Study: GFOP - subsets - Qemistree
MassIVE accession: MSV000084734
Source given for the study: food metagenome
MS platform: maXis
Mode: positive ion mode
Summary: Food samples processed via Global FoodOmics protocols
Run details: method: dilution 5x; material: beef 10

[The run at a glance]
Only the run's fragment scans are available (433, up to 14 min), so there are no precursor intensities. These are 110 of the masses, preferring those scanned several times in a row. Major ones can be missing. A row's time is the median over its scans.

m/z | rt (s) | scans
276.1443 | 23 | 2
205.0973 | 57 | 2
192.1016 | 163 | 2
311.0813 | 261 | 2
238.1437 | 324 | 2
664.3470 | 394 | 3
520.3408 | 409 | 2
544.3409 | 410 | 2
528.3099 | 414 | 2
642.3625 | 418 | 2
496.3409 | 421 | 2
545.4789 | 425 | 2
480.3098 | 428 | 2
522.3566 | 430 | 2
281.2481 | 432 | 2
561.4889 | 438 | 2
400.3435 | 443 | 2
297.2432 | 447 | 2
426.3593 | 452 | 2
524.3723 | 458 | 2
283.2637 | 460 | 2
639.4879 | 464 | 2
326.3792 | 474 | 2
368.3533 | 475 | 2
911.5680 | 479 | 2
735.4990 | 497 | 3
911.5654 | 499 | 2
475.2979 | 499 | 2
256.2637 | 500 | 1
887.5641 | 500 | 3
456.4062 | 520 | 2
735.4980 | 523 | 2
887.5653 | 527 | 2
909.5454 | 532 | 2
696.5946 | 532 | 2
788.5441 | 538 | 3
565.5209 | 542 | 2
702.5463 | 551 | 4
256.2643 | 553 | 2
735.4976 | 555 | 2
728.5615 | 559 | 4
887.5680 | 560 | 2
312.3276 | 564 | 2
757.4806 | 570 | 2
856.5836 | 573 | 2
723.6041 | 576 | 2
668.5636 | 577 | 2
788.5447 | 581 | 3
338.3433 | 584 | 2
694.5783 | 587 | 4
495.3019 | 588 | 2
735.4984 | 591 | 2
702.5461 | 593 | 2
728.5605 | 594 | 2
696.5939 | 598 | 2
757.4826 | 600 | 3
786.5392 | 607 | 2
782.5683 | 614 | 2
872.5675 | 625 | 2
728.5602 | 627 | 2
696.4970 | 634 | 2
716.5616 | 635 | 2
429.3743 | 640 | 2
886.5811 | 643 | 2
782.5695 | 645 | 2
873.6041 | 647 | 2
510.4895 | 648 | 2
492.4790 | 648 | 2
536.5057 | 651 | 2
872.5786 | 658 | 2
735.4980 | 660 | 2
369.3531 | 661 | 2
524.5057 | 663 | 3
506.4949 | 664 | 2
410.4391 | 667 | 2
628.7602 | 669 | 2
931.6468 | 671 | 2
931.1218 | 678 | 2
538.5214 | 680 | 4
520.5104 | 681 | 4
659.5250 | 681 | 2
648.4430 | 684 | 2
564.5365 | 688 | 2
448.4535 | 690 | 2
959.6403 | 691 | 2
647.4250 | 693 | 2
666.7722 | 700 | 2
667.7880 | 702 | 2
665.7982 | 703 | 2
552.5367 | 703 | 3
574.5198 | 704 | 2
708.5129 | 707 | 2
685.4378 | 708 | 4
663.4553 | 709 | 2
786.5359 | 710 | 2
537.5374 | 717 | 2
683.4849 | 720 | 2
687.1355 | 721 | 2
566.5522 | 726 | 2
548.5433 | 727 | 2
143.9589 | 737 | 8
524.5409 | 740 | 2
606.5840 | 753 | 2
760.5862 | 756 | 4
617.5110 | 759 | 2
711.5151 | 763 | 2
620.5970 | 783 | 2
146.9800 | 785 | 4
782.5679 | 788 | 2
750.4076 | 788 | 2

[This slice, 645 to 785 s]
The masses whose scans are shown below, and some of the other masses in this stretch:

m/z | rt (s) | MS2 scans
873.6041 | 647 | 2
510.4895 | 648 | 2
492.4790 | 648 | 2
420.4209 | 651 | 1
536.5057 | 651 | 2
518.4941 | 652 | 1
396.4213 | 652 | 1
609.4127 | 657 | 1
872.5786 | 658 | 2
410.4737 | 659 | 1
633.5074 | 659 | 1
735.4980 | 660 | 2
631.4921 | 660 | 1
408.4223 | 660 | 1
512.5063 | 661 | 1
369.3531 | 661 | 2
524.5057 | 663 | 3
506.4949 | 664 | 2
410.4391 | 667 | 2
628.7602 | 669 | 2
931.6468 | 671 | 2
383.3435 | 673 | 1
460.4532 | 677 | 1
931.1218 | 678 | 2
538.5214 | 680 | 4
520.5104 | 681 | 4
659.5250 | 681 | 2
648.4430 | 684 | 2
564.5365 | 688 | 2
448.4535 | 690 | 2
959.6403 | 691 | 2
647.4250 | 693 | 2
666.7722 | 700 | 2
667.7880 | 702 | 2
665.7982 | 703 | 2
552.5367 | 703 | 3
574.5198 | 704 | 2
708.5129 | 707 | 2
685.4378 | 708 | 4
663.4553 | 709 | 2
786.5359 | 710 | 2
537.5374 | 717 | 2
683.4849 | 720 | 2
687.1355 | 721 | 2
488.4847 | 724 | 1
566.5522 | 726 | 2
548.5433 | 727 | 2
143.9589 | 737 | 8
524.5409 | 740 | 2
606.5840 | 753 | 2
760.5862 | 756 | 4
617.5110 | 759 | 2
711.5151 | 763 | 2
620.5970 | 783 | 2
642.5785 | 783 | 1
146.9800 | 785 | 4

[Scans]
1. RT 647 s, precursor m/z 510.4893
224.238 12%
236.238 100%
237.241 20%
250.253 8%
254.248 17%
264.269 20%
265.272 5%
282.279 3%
Likely the lipid Cer 32:1;O2 (C32H63NO3, [M+H]+). Confidence 0.84.
Assigned peaks:
  224.238 = C15H30N+
  236.238 = C16H30N+
  250.253 = C17H32N+
  254.248 = C16H32NO+
  264.269 = C18H34N+

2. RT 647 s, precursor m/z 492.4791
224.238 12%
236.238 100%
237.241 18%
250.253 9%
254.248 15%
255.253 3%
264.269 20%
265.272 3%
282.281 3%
Comes out with scan 1, and together they fit one molecule, C32H63NO3, as [M+H]+ there and [M+H-H2O]+ here. Tentatively the lipid Cer 32:1;O2 (C32H63NO3, [M+H-H2O]+). Confidence 0.66.
Assigned peaks:
  224.238 = C15H30N+
  236.238 = C16H30N+
  250.253 = C17H32N+
  254.248 = C16H32NO+
  264.269 = C18H34N+

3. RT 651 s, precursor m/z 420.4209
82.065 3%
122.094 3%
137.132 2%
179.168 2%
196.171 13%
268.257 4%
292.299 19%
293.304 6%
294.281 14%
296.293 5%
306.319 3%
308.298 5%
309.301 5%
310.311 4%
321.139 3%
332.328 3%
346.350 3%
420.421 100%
Ion formula probably C28H54NO+. Confidence 0.56.
Assigned peaks:
  82.065 = C5H8N+
  137.132 = C10H17+
  196.171 = C12H22NO+
  292.299 = C20H38N+
  294.281 = C19H36NO+
  310.311 = C20H40NO+
  420.421 = C28H54NO+ precursor
Possible structures for C28H53NO [M+H]+ (probability):
  N-decyloctadeca-9,12-dienamide, CCCCCC=CCC=CCCCCCCCC(=O)NCCCCCCCCCC (0.10)
  not listed (0.90)

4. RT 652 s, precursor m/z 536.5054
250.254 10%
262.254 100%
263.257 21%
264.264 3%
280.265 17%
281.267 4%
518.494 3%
Tentatively the lipid Cer 34:2;O2 (C34H65NO3, [M+H]+). Confidence 0.54.
Assigned peaks:
  250.254 = C17H32N+
  262.254 = C18H32N+
  280.265 = C18H34NO+

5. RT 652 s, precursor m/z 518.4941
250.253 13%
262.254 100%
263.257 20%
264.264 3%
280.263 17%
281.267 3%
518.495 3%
Appears at about the same time as scan 4, and the two masses fit one molecule, C34H65NO3, as [M+H]+ there and [M+H-H2O]+ here. So this ion is probably C34H64NO2+.
Assigned peaks:
  250.253 = C17H32N+
  262.254 = C18H32N+
  280.263 = C18H34NO+
  518.495 = C34H64NO2+ precursor

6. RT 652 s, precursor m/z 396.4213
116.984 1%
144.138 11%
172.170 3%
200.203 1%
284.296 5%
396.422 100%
Composition C26H54NO+; not identified further. Confidence 0.98.
Assigned peaks:
  144.138 = C8H18NO+
  172.170 = C10H22NO+
  284.296 = C18H38NO+
  396.422 = C26H54NO+ precursor

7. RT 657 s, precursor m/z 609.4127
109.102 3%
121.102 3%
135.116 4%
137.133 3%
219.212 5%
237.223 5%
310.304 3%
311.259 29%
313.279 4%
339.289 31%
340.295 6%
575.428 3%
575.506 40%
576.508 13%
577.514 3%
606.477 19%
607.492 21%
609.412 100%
Small ions: 137.133 C10H17+, 121.102 C9H13+, 109.102 C8H13+.

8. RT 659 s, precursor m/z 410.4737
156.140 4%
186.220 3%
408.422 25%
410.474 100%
Ion formula probably C28H60N+. A better scan would help confirm this.

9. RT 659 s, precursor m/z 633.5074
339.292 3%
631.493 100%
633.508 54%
Ion formula probably C37H70NaO6+.

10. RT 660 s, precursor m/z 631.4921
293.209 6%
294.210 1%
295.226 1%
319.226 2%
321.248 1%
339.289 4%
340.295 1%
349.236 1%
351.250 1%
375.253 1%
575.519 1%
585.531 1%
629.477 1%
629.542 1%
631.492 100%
Ion formula probably C37H68NaO6+.
Assigned peaks:
  293.209 = C16H30NaO3+
  319.226 = C18H32NaO3+
  349.236 = C19H34NaO4+
  375.253 = C21H36NaO4+
  631.492 = C37H68NaO6+ precursor

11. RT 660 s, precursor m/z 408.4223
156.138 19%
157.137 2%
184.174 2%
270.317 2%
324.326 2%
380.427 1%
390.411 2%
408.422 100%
Likely formula C27H53NO ([M+H]+, ion C27H54NO+). Confidence 0.80.
Assigned peaks:
  156.138 = C9H18NO+
  324.326 = C21H42NO+ (loss of C6H12)
  380.427 = C26H54N+ (loss of CO)
  390.411 = C27H52N+ (loss of H2O)
  408.422 = C27H54NO+ precursor

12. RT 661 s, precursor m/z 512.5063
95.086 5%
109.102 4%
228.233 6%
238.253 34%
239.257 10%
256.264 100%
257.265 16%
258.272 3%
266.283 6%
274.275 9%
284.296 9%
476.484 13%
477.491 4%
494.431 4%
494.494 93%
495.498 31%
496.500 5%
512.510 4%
Likely formula C32H65NO3 ([M+H]+, ion C32H66NO3+). Confidence 1.00. Class: Sphingolipids.
Assigned peaks:
  95.086 = C7H11+
  109.102 = C8H13+
  228.233 = C14H30NO+
  238.253 = C16H32N+
  256.264 = C16H34NO+
  274.275 = C16H36NO2+
  284.296 = C18H38NO+
  476.484 = C32H62NO+ (loss of 2 H2O)
  494.494 = C32H64NO2+ (loss of H2O)
  512.510 = C32H66NO3+ precursor

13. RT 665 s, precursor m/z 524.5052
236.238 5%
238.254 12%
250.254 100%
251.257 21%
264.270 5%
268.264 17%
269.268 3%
Likely formula C33H65NO3 ([M+H]+, ion C33H66NO3+). Confidence 1.00. Class: Sphingolipids.
Assigned peaks:
  236.238 = C16H30N+
  238.254 = C16H32N+
  250.254 = C17H32N+
  264.270 = C18H34N+
  268.264 = C17H34NO+

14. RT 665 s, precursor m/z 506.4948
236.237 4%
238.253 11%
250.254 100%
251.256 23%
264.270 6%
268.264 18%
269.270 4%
Comes out with scan 13, and the two masses fit one molecule, C33H65NO3, as [M+H]+ there and [M+H-H2O]+ here. That would make the ion C33H64NO2+.
Assigned peaks:
  238.253 = C16H32N+
  250.254 = C17H32N+
  264.270 = C18H34N+
  268.264 = C17H34NO+

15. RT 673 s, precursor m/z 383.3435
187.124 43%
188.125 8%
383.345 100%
Composition C26H43N2+; not identified further. Confidence 1.00.
Assigned peaks:
  187.124 = C12H15N2+
  383.345 = C26H43N2+ precursor

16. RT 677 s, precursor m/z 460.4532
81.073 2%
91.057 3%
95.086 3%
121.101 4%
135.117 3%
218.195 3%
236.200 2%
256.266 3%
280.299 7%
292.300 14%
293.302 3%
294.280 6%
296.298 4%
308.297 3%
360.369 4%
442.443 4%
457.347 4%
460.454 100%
Ion formula probably C31H58NO+.

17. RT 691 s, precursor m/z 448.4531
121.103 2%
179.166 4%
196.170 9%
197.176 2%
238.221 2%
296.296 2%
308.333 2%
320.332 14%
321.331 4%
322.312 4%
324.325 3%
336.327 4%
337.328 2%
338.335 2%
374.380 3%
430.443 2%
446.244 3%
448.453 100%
Ion formula probably C30H58NO+. Confidence 0.59.
Assigned peaks:
  196.170 = C12H22NO+
  296.296 = C19H38NO+
  308.333 = C21H42N+
  320.332 = C22H42N+
  322.312 = C21H40NO+
  336.327 = C22H42NO+
  374.380 = C26H48N+ (loss of C4H10O)
  430.443 = C30H56N+ (loss of H2O)
  448.453 = C30H58NO+ precursor
Possible structures for C30H57NO [M+H]+ (probability):
  N-dodecyloctadeca-9,12-dienamide, CCCCCC=CCC=CCCCCCCCC(=O)NCCCCCCCCCCCC (0.15)
  not listed (0.85)

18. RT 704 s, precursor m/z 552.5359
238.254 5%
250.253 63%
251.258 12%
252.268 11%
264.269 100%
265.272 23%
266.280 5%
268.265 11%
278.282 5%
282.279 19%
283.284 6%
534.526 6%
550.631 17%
Lipid: Cer 35:1;O2 (C35H69NO3, [M+H]+).
Assigned peaks:
  238.254 = C16H32N+
  250.253 = C17H32N+
  252.268 = C17H34N+
  264.269 = C18H34N+
  268.265 = C17H34NO+
  282.279 = C18H36NO+
  534.526 = C35H68NO2+ (loss of H2O)

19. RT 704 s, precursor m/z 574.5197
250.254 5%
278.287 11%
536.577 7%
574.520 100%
Elutes with scan 18, and the two masses fit one molecule, C35H69NO3, as [M+H]+ there and [M+Na]+ here. The ion is then C35H69NNaO3+.

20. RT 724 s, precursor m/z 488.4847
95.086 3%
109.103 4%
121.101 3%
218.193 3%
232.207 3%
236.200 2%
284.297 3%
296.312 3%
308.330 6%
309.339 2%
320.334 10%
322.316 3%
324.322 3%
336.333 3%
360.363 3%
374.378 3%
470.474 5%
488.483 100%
Neutral losses: H2O to 470.474. Small ions: 121.101 C9H13+, 95.086 C7H11+.

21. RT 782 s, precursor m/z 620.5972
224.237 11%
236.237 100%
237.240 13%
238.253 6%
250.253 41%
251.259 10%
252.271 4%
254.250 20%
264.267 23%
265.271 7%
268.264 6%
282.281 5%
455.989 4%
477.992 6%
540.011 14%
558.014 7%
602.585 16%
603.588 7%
Tentatively the lipid Cer 40:2;O2 (C40H77NO3, [M+H]+). Confidence 0.53.
Assigned peaks:
  236.237 = C16H30N+
  238.253 = C16H32N+
  250.253 = C17H32N+
  268.264 = C17H34NO+
  282.281 = C18H36NO+

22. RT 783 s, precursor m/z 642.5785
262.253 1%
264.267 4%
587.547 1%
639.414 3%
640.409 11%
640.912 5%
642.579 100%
Comes out with scan 21, and the two masses fit one molecule, C40H77NO3, as [M+H]+ there and [M+Na]+ here. So this ion is probably C40H77NNaO3+.

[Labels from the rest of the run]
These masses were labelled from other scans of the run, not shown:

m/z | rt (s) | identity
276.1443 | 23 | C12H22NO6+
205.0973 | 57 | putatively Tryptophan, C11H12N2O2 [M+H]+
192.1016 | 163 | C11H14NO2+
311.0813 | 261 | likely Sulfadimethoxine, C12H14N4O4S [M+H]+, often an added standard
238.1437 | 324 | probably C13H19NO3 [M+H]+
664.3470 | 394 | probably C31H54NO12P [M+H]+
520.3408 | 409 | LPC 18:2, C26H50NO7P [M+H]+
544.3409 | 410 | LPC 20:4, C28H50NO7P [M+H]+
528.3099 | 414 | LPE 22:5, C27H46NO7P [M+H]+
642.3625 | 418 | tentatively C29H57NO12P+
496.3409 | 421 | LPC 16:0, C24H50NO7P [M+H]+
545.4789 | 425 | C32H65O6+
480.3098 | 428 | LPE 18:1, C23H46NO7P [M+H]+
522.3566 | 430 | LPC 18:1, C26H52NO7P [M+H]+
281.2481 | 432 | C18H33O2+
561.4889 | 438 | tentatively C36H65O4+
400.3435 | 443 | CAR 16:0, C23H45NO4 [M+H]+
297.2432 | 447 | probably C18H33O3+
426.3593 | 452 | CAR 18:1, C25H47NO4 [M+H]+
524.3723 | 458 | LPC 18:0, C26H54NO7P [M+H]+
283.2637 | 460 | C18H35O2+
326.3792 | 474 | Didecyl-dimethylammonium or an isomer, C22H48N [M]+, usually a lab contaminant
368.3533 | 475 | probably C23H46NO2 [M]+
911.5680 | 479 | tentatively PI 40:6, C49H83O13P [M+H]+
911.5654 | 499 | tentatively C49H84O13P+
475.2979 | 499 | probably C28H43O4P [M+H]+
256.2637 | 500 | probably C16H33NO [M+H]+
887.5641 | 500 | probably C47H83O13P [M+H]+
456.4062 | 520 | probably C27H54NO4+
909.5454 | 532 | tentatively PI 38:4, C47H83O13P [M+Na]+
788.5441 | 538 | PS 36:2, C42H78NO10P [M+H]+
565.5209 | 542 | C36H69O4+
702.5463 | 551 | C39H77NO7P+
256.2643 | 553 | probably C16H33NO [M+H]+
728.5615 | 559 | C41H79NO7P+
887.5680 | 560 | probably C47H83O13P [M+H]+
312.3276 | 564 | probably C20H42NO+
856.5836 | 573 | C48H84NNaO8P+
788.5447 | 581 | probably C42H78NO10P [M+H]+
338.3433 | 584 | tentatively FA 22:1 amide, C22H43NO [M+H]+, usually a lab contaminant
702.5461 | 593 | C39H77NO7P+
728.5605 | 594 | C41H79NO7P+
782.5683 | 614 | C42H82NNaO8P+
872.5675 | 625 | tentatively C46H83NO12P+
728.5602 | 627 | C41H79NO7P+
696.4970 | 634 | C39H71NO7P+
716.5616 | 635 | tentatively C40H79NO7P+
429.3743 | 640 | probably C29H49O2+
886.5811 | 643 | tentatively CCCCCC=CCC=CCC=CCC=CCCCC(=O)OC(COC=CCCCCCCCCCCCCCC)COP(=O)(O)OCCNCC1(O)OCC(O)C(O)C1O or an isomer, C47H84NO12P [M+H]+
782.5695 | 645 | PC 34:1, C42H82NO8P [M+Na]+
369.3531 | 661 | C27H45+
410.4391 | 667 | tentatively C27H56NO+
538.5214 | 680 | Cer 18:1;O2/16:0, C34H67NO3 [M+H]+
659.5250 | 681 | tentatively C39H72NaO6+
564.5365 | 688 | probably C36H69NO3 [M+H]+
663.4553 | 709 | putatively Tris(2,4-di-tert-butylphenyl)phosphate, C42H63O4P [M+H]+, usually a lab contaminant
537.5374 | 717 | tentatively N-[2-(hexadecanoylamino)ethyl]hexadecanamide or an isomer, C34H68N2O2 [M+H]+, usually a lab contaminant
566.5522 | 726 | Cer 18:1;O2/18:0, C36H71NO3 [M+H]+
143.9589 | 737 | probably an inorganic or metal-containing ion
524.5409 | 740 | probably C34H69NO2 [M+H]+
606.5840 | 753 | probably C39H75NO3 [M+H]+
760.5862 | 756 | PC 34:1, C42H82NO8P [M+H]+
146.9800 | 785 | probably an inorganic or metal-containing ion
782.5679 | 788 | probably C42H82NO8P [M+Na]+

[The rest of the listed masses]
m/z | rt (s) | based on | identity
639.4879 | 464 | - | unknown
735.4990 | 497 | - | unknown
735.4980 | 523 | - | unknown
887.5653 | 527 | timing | probably [M+H]+ of the molecule that gives 909.5454 (tentatively PI 38:4)
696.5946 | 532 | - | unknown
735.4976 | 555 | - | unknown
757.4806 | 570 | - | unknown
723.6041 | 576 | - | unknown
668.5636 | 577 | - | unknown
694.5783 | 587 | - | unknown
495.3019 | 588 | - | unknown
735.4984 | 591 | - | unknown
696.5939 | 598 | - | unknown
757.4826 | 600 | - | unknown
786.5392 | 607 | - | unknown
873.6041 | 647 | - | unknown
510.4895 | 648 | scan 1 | likely Cer 32:1;O2, C32H63NO3 [M+H]+
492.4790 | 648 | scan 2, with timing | probably [M+H-H2O]+ of the molecule that gives 510.4895 (likely Cer 32:1;O2)
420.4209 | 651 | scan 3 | tentatively C28H54NO+
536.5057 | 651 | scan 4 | tentatively Cer 34:2;O2, C34H65NO3 [M+H]+
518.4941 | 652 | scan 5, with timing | probably [M+H-H2O]+ of the molecule that gives 536.5057 (tentatively Cer 34:2;O2)
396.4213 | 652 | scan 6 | C26H54NO+
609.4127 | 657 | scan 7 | unknown
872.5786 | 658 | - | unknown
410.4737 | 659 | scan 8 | tentatively C28H60N+
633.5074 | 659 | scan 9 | tentatively C37H70NaO6+
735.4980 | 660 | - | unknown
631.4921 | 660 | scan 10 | tentatively C37H68NaO6+
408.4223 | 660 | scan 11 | probably C27H53NO [M+H]+
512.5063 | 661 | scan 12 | probably C32H65NO3 [M+H]+
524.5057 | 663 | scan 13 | probably C33H65NO3 [M+H]+
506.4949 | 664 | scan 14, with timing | probably [M+H-H2O]+ of the molecule that gives 524.5057 (C33H65NO3)
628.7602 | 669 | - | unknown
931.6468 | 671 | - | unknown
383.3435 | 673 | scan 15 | C26H43N2+
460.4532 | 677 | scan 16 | tentatively C31H58NO+
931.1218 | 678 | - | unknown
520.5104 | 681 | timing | probably [M+H-H2O]+ of the molecule that gives 538.5214 (Cer 18:1;O2/16:0)
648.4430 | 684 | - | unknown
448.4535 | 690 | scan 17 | tentatively C30H58NO+
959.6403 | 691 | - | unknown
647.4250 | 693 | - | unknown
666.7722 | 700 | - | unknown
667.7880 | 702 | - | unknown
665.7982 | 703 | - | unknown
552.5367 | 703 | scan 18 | Cer 35:1;O2, C35H69NO3 [M+H]+
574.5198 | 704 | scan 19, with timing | probably [M+Na]+ of the molecule that gives 552.5367 (Cer 35:1;O2)
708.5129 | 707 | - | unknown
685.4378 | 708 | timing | probably [M+Na]+ of the molecule that gives 663.4553 (putatively Tris(2,4-di-tert-butylphenyl)phosphate), usually a lab contaminant
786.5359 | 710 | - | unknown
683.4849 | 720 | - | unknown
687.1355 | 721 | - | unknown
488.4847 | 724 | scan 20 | unknown
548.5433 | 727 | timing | probably [M+H-H2O]+ of the molecule that gives 566.5522 (Cer 18:1;O2/18:0)
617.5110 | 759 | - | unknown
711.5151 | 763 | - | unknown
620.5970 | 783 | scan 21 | tentatively Cer 40:2;O2, C40H77NO3 [M+H]+
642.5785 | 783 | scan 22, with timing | probably [M+Na]+ of the molecule that gives 620.5970 (tentatively Cer 40:2;O2)
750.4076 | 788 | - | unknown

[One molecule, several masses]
- At 532 s, 2 masses probably come from one molecule, tentatively PI 38:4 (C47H83O13P): 909.5454 [M+Na]+ and 887.5653 [M+H]+.
- At 648 s, 2 masses probably come from one molecule, likely Cer 32:1;O2 (C32H63NO3): 510.4895 [M+H]+ and 492.4790 [M+H-H2O]+.
- At 651 s, 2 masses probably come from one molecule, tentatively Cer 34:2;O2 (C34H65NO3): 536.5057 [M+H]+ and 518.4941 [M+H-H2O]+.
- At 663 s, 2 masses probably come from one molecule, C33H65NO3: 524.5057 [M+H]+ and 506.4949 [M+H-H2O]+.
- At 680 s, 2 masses probably come from one molecule, Cer 18:1;O2/16:0 (C34H67NO3): 538.5214 [M+H]+ and 520.5104 [M+H-H2O]+.
- At 703 s, 2 masses probably come from one molecule, Cer 35:1;O2 (C35H69NO3): 552.5367 [M+H]+ and 574.5198 [M+Na]+.
- At 709 s, 2 masses probably come from one molecule, putatively Tris(2,4-di-tert-butylphenyl)phosphate (C42H63O4P), usually a lab contaminant: 663.4553 [M+H]+ and 685.4378 [M+Na]+.
- At 726 s, 2 masses probably come from one molecule, Cer 18:1;O2/18:0 (C36H71NO3): 566.5522 [M+H]+ and 548.5433 [M+H-H2O]+.
- At 783 s, 2 masses probably come from one molecule, tentatively Cer 40:2;O2 (C40H77NO3): 620.5970 [M+H]+ and 642.5785 [M+Na]+.